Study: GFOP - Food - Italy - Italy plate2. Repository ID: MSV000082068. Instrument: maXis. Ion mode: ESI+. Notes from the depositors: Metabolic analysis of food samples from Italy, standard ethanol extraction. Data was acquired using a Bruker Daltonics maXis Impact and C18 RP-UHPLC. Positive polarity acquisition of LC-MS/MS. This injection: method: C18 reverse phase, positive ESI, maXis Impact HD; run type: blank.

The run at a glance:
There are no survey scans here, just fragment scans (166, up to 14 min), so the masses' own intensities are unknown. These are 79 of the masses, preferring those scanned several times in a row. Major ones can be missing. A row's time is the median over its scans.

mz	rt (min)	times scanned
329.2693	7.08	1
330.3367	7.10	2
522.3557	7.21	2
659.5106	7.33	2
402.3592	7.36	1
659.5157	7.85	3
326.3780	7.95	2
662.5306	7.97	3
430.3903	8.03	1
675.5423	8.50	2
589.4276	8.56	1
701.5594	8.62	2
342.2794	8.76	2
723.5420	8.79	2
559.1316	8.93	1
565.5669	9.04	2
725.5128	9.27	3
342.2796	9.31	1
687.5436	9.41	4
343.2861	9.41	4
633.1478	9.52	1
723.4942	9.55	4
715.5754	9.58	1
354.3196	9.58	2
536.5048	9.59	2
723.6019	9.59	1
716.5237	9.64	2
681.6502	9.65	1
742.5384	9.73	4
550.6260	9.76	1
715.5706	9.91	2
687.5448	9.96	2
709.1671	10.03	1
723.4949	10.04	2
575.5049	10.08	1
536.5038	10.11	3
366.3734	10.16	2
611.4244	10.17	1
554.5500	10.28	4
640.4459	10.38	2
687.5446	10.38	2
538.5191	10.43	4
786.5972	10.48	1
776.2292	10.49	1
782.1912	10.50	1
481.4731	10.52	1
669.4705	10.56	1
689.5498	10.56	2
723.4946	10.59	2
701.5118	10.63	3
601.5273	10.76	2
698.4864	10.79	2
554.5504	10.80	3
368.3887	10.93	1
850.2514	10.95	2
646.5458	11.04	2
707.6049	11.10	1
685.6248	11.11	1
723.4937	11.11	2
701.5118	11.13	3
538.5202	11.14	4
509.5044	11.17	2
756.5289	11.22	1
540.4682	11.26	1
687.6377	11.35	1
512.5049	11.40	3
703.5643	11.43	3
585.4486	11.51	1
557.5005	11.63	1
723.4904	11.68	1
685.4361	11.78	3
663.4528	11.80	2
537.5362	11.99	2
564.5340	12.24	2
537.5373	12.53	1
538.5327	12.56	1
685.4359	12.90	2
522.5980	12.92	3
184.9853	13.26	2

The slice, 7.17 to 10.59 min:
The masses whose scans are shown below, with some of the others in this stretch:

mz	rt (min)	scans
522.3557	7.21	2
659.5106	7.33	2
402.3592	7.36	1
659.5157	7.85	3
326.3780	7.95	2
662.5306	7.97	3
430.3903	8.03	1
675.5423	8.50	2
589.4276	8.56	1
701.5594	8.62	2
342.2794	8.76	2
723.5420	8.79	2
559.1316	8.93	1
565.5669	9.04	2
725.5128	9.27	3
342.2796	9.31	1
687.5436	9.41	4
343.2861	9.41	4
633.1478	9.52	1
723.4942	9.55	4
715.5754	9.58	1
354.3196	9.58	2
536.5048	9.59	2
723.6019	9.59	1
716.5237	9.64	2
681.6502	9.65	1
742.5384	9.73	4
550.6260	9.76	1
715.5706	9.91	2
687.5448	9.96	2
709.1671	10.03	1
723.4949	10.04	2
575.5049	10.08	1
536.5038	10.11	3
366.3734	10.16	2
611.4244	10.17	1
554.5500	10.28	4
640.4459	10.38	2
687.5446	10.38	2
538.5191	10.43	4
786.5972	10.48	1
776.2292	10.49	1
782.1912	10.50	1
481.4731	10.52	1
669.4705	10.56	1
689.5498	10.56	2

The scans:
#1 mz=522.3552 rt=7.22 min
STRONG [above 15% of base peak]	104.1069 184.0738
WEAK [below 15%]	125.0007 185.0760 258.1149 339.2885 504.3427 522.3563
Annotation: Level 3: LPC 18:1 | C26H52NO7P | [M+H]+.
Peaks:
- 104.1069 C5H14NO+
- 125.0007 C2H6O4P+
- 184.0738 C5H15NO4P+
- 339.2885 C21H39O3+
- 504.3427 C26H51NO6P+ loss of H2O
- 522.3563 precursor

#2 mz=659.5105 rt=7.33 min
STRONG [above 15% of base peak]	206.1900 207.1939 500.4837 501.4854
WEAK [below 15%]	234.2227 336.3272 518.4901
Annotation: Lipid PE-Cer 34:2;O2 (C36H71N2O6P, [M+H]+); chains and positions are not fixed.
Peaks:
- 206.1900 C14H24N+
- 234.2227 C16H28N+
- 336.3272 C22H42NO+
- 500.4837 C34H62NO+
- 518.4901 C34H64NO2+

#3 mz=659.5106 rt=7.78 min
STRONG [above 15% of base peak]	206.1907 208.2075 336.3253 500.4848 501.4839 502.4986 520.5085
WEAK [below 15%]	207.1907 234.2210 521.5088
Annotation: C36H72N2O6P+; most likely C36H71N2O6P as [M+H]+. No structure assigned.
Peaks:
- 206.1907 C14H24N+
- 234.2210 C16H28N+
- 336.3253 C22H42NO+
- 500.4848 C34H62NO+
- 502.4986 C34H64NO+
- 520.5085 C34H66NO2+

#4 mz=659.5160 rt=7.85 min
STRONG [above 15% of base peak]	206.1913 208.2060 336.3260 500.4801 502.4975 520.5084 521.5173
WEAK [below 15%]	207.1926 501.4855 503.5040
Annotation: C36H72N2O6P+; most likely C36H71N2O6P as [M+H]+. No structure assigned.
Peaks:
- 206.1913 C14H24N+
- 208.2060 C14H26N+
- 336.3260 C22H42NO+
- 500.4801 C34H62NO+
- 502.4975 C34H64NO+
- 520.5084 C34H66NO2+

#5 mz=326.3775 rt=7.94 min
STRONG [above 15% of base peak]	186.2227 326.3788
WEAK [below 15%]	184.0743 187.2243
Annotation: [M]+ of C22H48N; probably Didecyl-dimethylammonium, CCCCCCCCCC[N+](C)(C)CCCCCCCCCC or a near isomer. Likely class: Organonitrogen compounds.
Peaks:
- 186.2227 C12H28N+
- 326.3788 precursor

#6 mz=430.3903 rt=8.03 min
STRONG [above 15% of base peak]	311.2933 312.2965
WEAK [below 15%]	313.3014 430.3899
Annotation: Tentatively bis(2-hydroxyethyl)-methyl-(2-octadecanoyloxyethyl)azanium, CCCCCCCCCCCCCCCCCC(=O)OCC[N+](C)(CCO)CCO or a related isomer (C25H52NO4, [M]+).
Peaks:
- 311.2933 C20H39O2+
- 430.3899 precursor

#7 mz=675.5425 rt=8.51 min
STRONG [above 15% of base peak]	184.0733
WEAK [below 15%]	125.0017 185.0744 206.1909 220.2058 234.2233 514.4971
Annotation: [M+H]+ of SM 32:1;O2, C37H75N2O6P (rule-based lipid annotation). Only the total of carbons and double bonds is known.
Peaks:
- 184.0733 C5H15NO4P+
- 206.1909 C14H24N+
- 220.2058 C15H26N+
- 514.4971 C35H64NO+

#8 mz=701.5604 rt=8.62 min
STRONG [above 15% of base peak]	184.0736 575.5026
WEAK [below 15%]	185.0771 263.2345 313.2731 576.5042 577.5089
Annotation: Level 3: SM 34:2;O2 | C39H77N2O6P | [M+H]+. Only the total of carbons and double bonds is known.
Peaks:
- 184.0736 C5H15NO4P+
- 263.2345 C13H31N2O3+

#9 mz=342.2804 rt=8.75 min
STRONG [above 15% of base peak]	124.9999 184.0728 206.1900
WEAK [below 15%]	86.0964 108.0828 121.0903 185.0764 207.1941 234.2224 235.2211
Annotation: By mass alone: 86.0964 C5H12N+.

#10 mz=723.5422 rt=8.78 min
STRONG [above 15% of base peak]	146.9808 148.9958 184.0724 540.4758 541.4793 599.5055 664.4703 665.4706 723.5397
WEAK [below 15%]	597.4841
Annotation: C39H77N2NaO6P+; most likely C39H77N2O6P as [M+Na]+. No structure assigned.
Peaks:
- 664.4703 C36H68NNaO6P+ loss of C3H9N
- 723.5397 precursor

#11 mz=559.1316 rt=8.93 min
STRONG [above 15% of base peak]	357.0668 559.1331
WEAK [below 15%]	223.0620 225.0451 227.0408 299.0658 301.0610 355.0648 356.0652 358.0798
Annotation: Likely siloxane background ion. A better scan would help confirm this.

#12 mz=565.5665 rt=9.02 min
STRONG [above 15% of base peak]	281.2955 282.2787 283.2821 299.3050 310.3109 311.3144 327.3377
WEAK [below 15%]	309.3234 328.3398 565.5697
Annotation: [M+H]+ of C36H72N2O2; probably N-[2-(hexadecanoylamino)ethyl]octadecanamide, CCCCCCCCCCCCCCCCCC(=O)NCCNC(=O)CCCCCCCCCCCCCCC or a near isomer.
Peaks:
- 281.2955 C18H37N2+
- 282.2787 C18H36NO+
- 299.3050 C18H39N2O+
- 310.3109 C20H40NO+
- 327.3377 C20H43N2O+
- 565.5697 precursor

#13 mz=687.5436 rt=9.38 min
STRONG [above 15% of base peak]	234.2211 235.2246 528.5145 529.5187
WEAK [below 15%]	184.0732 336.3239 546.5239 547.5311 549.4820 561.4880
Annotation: The ion is C38H76N2O6P+.
Peaks:
- 184.0732 C5H15NO4P+
- 234.2211 C16H28N+
- 336.3239 C22H42NO+
- 528.5145 C36H66NO+
- 546.5239 C36H68NO2+

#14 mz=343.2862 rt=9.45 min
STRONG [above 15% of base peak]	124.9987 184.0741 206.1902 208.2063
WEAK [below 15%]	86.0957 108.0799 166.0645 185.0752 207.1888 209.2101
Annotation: By mass alone: 86.0957 C5H12N+. Tentative formulas, best first: C21H35N4+ 0.24.

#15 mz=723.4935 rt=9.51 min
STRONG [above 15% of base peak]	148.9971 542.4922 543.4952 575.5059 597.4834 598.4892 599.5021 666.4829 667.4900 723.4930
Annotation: C39H73NaO8P+; most likely C39H73O8P as [M+Na]+. No structure assigned.
Peaks:
- 148.9971 C2H7NaO4P+
- 575.5059 C37H67O4+
- 598.4892 C37H67NaO4+•
- 599.5021 C37H68NaO4+
- 723.4930 precursor
Candidates for C39H73O8P [M+Na]+, with the chance of each:
- 0.18 1-palmitoyl-2-linoleoyl-glycero-3-phosphoethanol, CCCCCC=CCC=CCCCCCCCC(=O)OC(COC(=O)CCCCCCCCCCCCCCC)COP(=O)(O)OCC
- 0.10 CCCC=CCC=CCCCCCCCC(=O)OC(COC(=O)CCCCCCCCCCCCCCCCC)COP(=O)(O)OCC
- 0.07 CCCCCC=CCC=CCCCCCCCC(=O)OC(COC(=O)C(C)CCCCCCCCCCCCC)COP(=O)(O)OCC
- 0.05 CCCCC=CCC=CCCCCCCCC(=O)OC(COC(=O)CCCCCCCCCCCCCCCC)COP(=O)(O)OCC
- 0.60 something else

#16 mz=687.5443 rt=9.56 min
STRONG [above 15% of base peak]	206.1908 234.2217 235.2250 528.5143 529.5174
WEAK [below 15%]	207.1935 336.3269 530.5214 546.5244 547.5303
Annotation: Probably PE-Cer 36:2;O2, C38H75N2O6P, as [M+H]+.
Peaks:
- 206.1908 C14H24N+
- 234.2217 C16H28N+
- 336.3269 C22H42NO+
- 528.5143 C36H66NO+
- 546.5244 C36H68NO2+

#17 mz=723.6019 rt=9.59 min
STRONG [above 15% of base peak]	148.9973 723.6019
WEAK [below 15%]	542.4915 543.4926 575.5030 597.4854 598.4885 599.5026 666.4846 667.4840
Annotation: Ion formula probably C44H80N2NaO4+. Another ion of the same compound would help confirm this.

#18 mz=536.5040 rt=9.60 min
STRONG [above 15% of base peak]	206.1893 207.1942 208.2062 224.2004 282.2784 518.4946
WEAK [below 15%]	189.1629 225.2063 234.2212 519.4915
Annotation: Tentatively the lipid Cer 34:2;O2 (C34H65NO3, [M+H]+).
Peaks:
- 189.1629 C14H21+
- 206.1893 C14H24N+
- 208.2062 C14H26N+
- 224.2004 C14H26NO+
- 234.2212 C16H28N+
- 282.2784 C18H36NO+
- 518.4946 C34H64NO2+ loss of H2O

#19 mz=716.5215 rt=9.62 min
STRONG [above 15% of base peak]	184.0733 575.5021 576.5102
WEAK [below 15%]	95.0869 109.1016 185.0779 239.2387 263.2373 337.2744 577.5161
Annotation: The ion is C39H75NO8P+.
Peaks:
- 184.0733 C5H15NO4P+
- 575.5021 C37H67O4+
- 576.5102 C33H71NO4P+
- 577.5161 C37H69O4+

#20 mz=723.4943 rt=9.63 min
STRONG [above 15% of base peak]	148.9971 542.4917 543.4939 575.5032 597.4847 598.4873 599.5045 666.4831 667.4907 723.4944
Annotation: C39H73NaO8P+; most likely C39H73O8P as [M+Na]+. No structure assigned.
Peaks:
- 148.9971 C2H7NaO4P+
- 599.5045 C37H68NaO4+
- 723.4944 precursor
Candidates for C39H73O8P [M+Na]+, with the chance of each:
- 0.18 1-palmitoyl-2-linoleoyl-glycero-3-phosphoethanol, CCCCCC=CCC=CCCCCCCCC(=O)OC(COC(=O)CCCCCCCCCCCCCCC)COP(=O)(O)OCC
- 0.10 CCCC=CCC=CCCCCCCCC(=O)OC(COC(=O)CCCCCCCCCCCCCCCCC)COP(=O)(O)OCC
- 0.07 CCCCCC=CCC=CCCCCCCCC(=O)OC(COC(=O)C(C)CCCCCCCCCCCCC)COP(=O)(O)OCC
- 0.05 CCCCC=CCC=CCCCCCCCC(=O)OC(COC(=O)CCCCCCCCCCCCCCCC)COP(=O)(O)OCC
- 0.60 something else

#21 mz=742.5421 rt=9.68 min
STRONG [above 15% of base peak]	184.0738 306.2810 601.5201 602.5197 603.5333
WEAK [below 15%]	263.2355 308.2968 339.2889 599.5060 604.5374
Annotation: The ion is C41H77NO8P+. Likely class: Glycerophospholipids.
Peaks:
- 184.0738 C5H15NO4P+
- 263.2355 C18H31O+
- 306.2810 C20H36NO+
- 339.2889 C21H39O3+
- 599.5060 C39H67O4+
- 601.5201 C39H69O4+
- 603.5333 C39H71O4+

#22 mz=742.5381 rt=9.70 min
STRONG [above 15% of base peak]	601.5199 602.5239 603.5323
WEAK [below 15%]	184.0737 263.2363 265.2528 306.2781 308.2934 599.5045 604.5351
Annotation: The ion is C41H77NO8P+.
Peaks:
- 184.0737 C5H15NO4P+
- 263.2363 C18H31O+
- 265.2528 C18H33O+
- 306.2781 C20H36NO+
- 599.5045 C39H67O4+
- 601.5199 C39H69O4+
- 603.5323 C39H71O4+

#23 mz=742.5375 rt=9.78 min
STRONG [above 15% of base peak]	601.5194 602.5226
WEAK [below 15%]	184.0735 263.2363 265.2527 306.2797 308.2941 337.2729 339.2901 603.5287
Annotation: The ion is C41H77NO8P+. Likely class: Glycerophospholipids.
Peaks:
- 184.0735 C5H15NO4P+
- 263.2363 C18H31O+
- 265.2527 C18H33O+
- 306.2797 C20H36NO+
- 308.2941 C20H38NO+
- 337.2729 C21H37O3+
- 601.5194 C39H69O4+

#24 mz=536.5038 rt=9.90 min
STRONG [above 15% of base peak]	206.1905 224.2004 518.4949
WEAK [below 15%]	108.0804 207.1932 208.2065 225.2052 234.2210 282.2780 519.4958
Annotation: Tentatively the lipid Cer 34:2;O2 (C34H65NO3, [M+H]+).
Peaks:
- 108.0804 C7H10N+
- 206.1905 C14H24N+
- 208.2065 C14H26N+
- 224.2004 C14H26NO+
- 234.2210 C16H28N+
- 282.2780 C18H36NO+
- 518.4949 C34H64NO2+ loss of H2O

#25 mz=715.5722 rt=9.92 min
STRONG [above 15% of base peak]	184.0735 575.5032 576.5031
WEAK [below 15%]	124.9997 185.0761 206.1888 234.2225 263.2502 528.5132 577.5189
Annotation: sphingomyelin; SM 35:2;O2; C40H79N2O6P; [M+H]+. Sum composition; the individual chains are not resolved.
Peaks:
- 184.0735 C5H15NO4P+
- 206.1888 C14H24N+
- 234.2225 C16H28N+
- 528.5132 C36H66NO+

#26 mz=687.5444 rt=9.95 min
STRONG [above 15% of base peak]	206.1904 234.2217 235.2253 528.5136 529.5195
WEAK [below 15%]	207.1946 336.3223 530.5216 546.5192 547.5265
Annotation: Probably PE-Cer 36:2;O2, C38H75N2O6P, as [M+H]+.
Peaks:
- 206.1904 C14H24N+
- 234.2217 C16H28N+
- 528.5136 C36H66NO+

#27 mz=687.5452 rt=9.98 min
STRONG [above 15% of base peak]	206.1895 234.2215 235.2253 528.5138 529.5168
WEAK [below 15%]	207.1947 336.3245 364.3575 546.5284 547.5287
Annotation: Probably PE-Cer 36:2;O2, C38H75N2O6P, as [M+H]+.
Peaks:
- 206.1895 C14H24N+
- 234.2215 C16H28N+
- 336.3245 C22H42NO+
- 364.3575 C24H46NO+
- 528.5138 C36H66NO+

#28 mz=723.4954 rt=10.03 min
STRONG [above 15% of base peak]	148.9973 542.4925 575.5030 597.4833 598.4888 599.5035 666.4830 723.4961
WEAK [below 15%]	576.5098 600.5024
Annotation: Tentatively CCCCCC=CCC=CCCCCCCCC(=O)OCC(COP(=O)(O)OCC)OC(=O)CCCCCCCCCCCCCCC or a related isomer (C39H73O8P, [M+Na]+). Likely class: Glycerophospholipids.
Peaks:
- 148.9973 C2H7NaO4P+
- 599.5035 C37H68NaO4+
- 723.4961 precursor

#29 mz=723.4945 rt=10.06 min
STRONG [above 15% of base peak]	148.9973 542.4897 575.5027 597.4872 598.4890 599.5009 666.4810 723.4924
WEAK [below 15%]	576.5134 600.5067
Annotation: Tentatively CCCCCC=CCC=CCCCCCCCC(=O)OCC(COP(=O)(O)OCC)OC(=O)CCCCCCCCCCCCCCC or a related isomer (C39H73O8P, [M+Na]+). Likely class: Glycerophospholipids.
Peaks:
- 148.9973 C2H7NaO4P+
- 576.5134 C37H68O4+•
- 599.5009 C37H68NaO4+

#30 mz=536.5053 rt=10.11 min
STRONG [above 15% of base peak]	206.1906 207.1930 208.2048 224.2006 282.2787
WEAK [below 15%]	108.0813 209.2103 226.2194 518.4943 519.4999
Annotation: Tentatively the lipid Cer 34:2;O2 (C34H65NO3, [M+H]+).
Peaks:
- 108.0813 C7H10N+
- 206.1906 C14H24N+
- 208.2048 C14H26N+
- 224.2006 C14H26NO+
- 282.2787 C18H36NO+
- 518.4943 C34H64NO2+ loss of H2O

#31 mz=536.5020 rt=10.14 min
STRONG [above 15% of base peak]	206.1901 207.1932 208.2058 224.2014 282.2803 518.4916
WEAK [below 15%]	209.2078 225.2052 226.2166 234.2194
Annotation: Tentatively the lipid Cer 34:2;O2 (C34H65NO3, [M+H]+).
Peaks:
- 206.1901 C14H24N+
- 208.2058 C14H26N+
- 224.2014 C14H26NO+
- 226.2166 C14H28NO+
- 282.2803 C18H36NO+
- 518.4916 C34H64NO2+ loss of H2O

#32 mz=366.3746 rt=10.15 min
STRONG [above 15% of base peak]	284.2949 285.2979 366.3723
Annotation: C24H48NO+; most likely C24H47NO as [M+H]+. No structure assigned.
Peaks:
- 284.2949 C18H38NO+ loss of C6H10
- 366.3723 precursor
Candidates for C24H47NO [M+H]+, with the chance of each:
- 0.29 N-cyclohexyloctadecanamide, CCCCCCCCCCCCCCCCCC(=O)NC1CCCCC1
- 0.71 something else

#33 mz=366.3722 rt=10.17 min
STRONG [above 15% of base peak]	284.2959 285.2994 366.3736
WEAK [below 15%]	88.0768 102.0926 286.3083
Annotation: [M+H]+ of C24H47NO; probably N-cyclohexyloctadecanamide, CCCCCCCCCCCCCCCCCC(=O)NC1CCCCC1 or a near isomer.
Peaks:
- 284.2959 C18H38NO+ loss of C6H10
- 366.3736 precursor

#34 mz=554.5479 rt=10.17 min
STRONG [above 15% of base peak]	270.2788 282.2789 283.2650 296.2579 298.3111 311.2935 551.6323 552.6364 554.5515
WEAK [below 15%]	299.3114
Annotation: The ion is C35H72NO3+.

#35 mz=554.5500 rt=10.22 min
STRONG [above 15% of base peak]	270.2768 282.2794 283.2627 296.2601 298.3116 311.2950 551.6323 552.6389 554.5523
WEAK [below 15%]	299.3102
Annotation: The ion is C35H72NO3+.

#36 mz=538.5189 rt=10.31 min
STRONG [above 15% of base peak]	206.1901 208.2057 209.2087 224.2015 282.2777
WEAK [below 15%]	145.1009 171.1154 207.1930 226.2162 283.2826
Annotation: Tentatively the lipid Cer 34:1;O2 (C34H67NO3, [M+H]+).
Peaks:
- 145.1009 C11H13+
- 206.1901 C14H24N+
- 208.2057 C14H26N+
- 224.2015 C14H26NO+
- 226.2162 C14H28NO+
- 282.2777 C18H36NO+

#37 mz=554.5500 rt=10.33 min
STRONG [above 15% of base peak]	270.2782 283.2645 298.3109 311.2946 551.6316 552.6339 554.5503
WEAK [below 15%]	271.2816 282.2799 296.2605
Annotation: The ion is C35H72NO3+.
Peaks:
- 270.2782 C17H36NO+
- 282.2799 C18H36NO+
- 283.2645 C18H35O2+
- 298.3109 C19H40NO+
- 311.2946 C20H39O2+
- 554.5503 precursor

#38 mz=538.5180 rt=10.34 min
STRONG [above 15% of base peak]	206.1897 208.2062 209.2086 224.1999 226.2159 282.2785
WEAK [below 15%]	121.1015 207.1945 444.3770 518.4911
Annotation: Tentatively the lipid Cer 34:1;O2 (C34H67NO3, [M+H]+).
Peaks:
- 121.1015 C9H13+
- 206.1897 C14H24N+
- 208.2062 C14H26N+
- 224.1999 C14H26NO+
- 226.2159 C14H28NO+
- 282.2785 C18H36NO+

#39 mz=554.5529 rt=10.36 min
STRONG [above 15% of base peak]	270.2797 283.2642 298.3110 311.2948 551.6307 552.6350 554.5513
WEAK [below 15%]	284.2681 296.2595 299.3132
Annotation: The ion is C35H72NO3+.
Peaks:
- 270.2797 C17H36NO+
- 283.2642 C18H35O2+
- 296.2595 C18H34NO2+
- 298.3110 C19H40NO+
- 311.2948 C20H39O2+
- 554.5513 precursor

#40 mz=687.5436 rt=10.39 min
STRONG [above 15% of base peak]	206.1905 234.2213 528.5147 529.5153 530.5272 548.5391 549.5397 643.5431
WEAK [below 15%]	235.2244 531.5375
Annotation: Probably PE-Cer 36:2;O2, C38H75N2O6P, as [M+H]+.
Peaks:
- 206.1905 C14H24N+
- 234.2213 C16H28N+
- 528.5147 C36H66NO+
- 530.5272 C36H68NO+
- 548.5391 C36H70NO2+

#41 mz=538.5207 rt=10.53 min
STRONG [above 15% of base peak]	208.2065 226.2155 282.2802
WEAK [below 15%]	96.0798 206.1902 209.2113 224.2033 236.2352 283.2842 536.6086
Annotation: C34H68NO3+; most likely C34H67NO3 as [M+H]+. No structure assigned.
Peaks:
- 206.1902 C14H24N+
- 208.2065 C14H26N+
- 226.2155 C14H28NO+
- 282.2802 C18H36NO+

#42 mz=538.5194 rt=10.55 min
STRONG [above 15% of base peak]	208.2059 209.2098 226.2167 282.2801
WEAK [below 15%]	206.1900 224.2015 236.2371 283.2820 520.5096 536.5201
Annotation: C34H68NO3+; most likely C34H67NO3 as [M+H]+. No structure assigned. Likely class: Sphingolipids.
Peaks:
- 206.1900 C14H24N+
- 208.2059 C14H26N+
- 224.2015 C14H26NO+
- 226.2167 C14H28NO+
- 236.2371 C16H30N+
- 282.2801 C18H36NO+

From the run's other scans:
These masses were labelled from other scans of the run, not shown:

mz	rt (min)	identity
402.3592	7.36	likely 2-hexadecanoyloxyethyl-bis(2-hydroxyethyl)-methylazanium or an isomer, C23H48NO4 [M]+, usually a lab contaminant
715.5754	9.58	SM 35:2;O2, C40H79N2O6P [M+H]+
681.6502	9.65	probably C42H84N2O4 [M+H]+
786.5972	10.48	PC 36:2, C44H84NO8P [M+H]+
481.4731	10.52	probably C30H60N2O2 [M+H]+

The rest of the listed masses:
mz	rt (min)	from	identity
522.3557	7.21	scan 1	LPC 18:1, C26H52NO7P [M+H]+
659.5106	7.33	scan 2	PE-Cer 34:2;O2, C36H71N2O6P [M+H]+
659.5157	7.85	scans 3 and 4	probably C36H71N2O6P [M+H]+
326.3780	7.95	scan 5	likely Didecyl-dimethylammonium or an isomer, C22H48N [M]+, usually a lab contaminant
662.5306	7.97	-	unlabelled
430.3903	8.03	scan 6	tentatively bis(2-hydroxyethyl)-methyl-(2-octadecanoyloxyethyl)azanium or an isomer, C25H52NO4 [M]+, usually a lab contaminant
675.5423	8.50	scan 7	SM 32:1;O2, C37H75N2O6P [M+H]+
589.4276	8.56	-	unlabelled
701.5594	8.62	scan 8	SM 34:2;O2, C39H77N2O6P [M+H]+
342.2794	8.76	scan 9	unlabelled
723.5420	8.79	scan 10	probably C39H77N2O6P [M+Na]+
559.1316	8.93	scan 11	probably a siloxane background ion
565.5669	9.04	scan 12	likely N-[2-(hexadecanoylamino)ethyl]octadecanamide or an isomer, C36H72N2O2 [M+H]+, usually a lab contaminant
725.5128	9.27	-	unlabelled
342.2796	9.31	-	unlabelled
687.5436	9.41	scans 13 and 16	likely PE-Cer 36:2;O2, C38H75N2O6P [M+H]+
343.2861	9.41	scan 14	unlabelled
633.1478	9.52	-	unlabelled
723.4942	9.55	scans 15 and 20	probably C39H73O8P [M+Na]+
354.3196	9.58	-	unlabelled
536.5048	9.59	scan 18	tentatively Cer 34:2;O2, C34H65NO3 [M+H]+
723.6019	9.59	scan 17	tentatively C44H80N2NaO4+
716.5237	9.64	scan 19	C39H75NO8P+
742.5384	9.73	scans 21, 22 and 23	C41H77NO8P+
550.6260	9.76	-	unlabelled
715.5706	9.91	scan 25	SM 35:2;O2, C40H79N2O6P [M+H]+
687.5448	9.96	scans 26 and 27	likely PE-Cer 36:2;O2, C38H75N2O6P [M+H]+
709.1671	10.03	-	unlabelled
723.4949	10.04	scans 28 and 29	tentatively CCCCCC=CCC=CCCCCCCCC(=O)OCC(COP(=O)(O)OCC)OC(=O)CCCCCCCCCCCCCCC or an isomer, C39H73O8P [M+Na]+
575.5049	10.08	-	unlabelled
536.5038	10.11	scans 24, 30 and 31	tentatively Cer 34:2;O2, C34H65NO3 [M+H]+
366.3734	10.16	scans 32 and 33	likely N-cyclohexyloctadecanamide or an isomer, C24H47NO [M+H]+, usually a lab contaminant
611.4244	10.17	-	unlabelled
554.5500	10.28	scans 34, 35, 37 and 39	probably C35H72NO3+
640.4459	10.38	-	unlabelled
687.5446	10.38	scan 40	likely PE-Cer 36:2;O2, C38H75N2O6P [M+H]+
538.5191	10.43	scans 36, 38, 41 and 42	tentatively Cer 34:1;O2, C34H67NO3 [M+H]+
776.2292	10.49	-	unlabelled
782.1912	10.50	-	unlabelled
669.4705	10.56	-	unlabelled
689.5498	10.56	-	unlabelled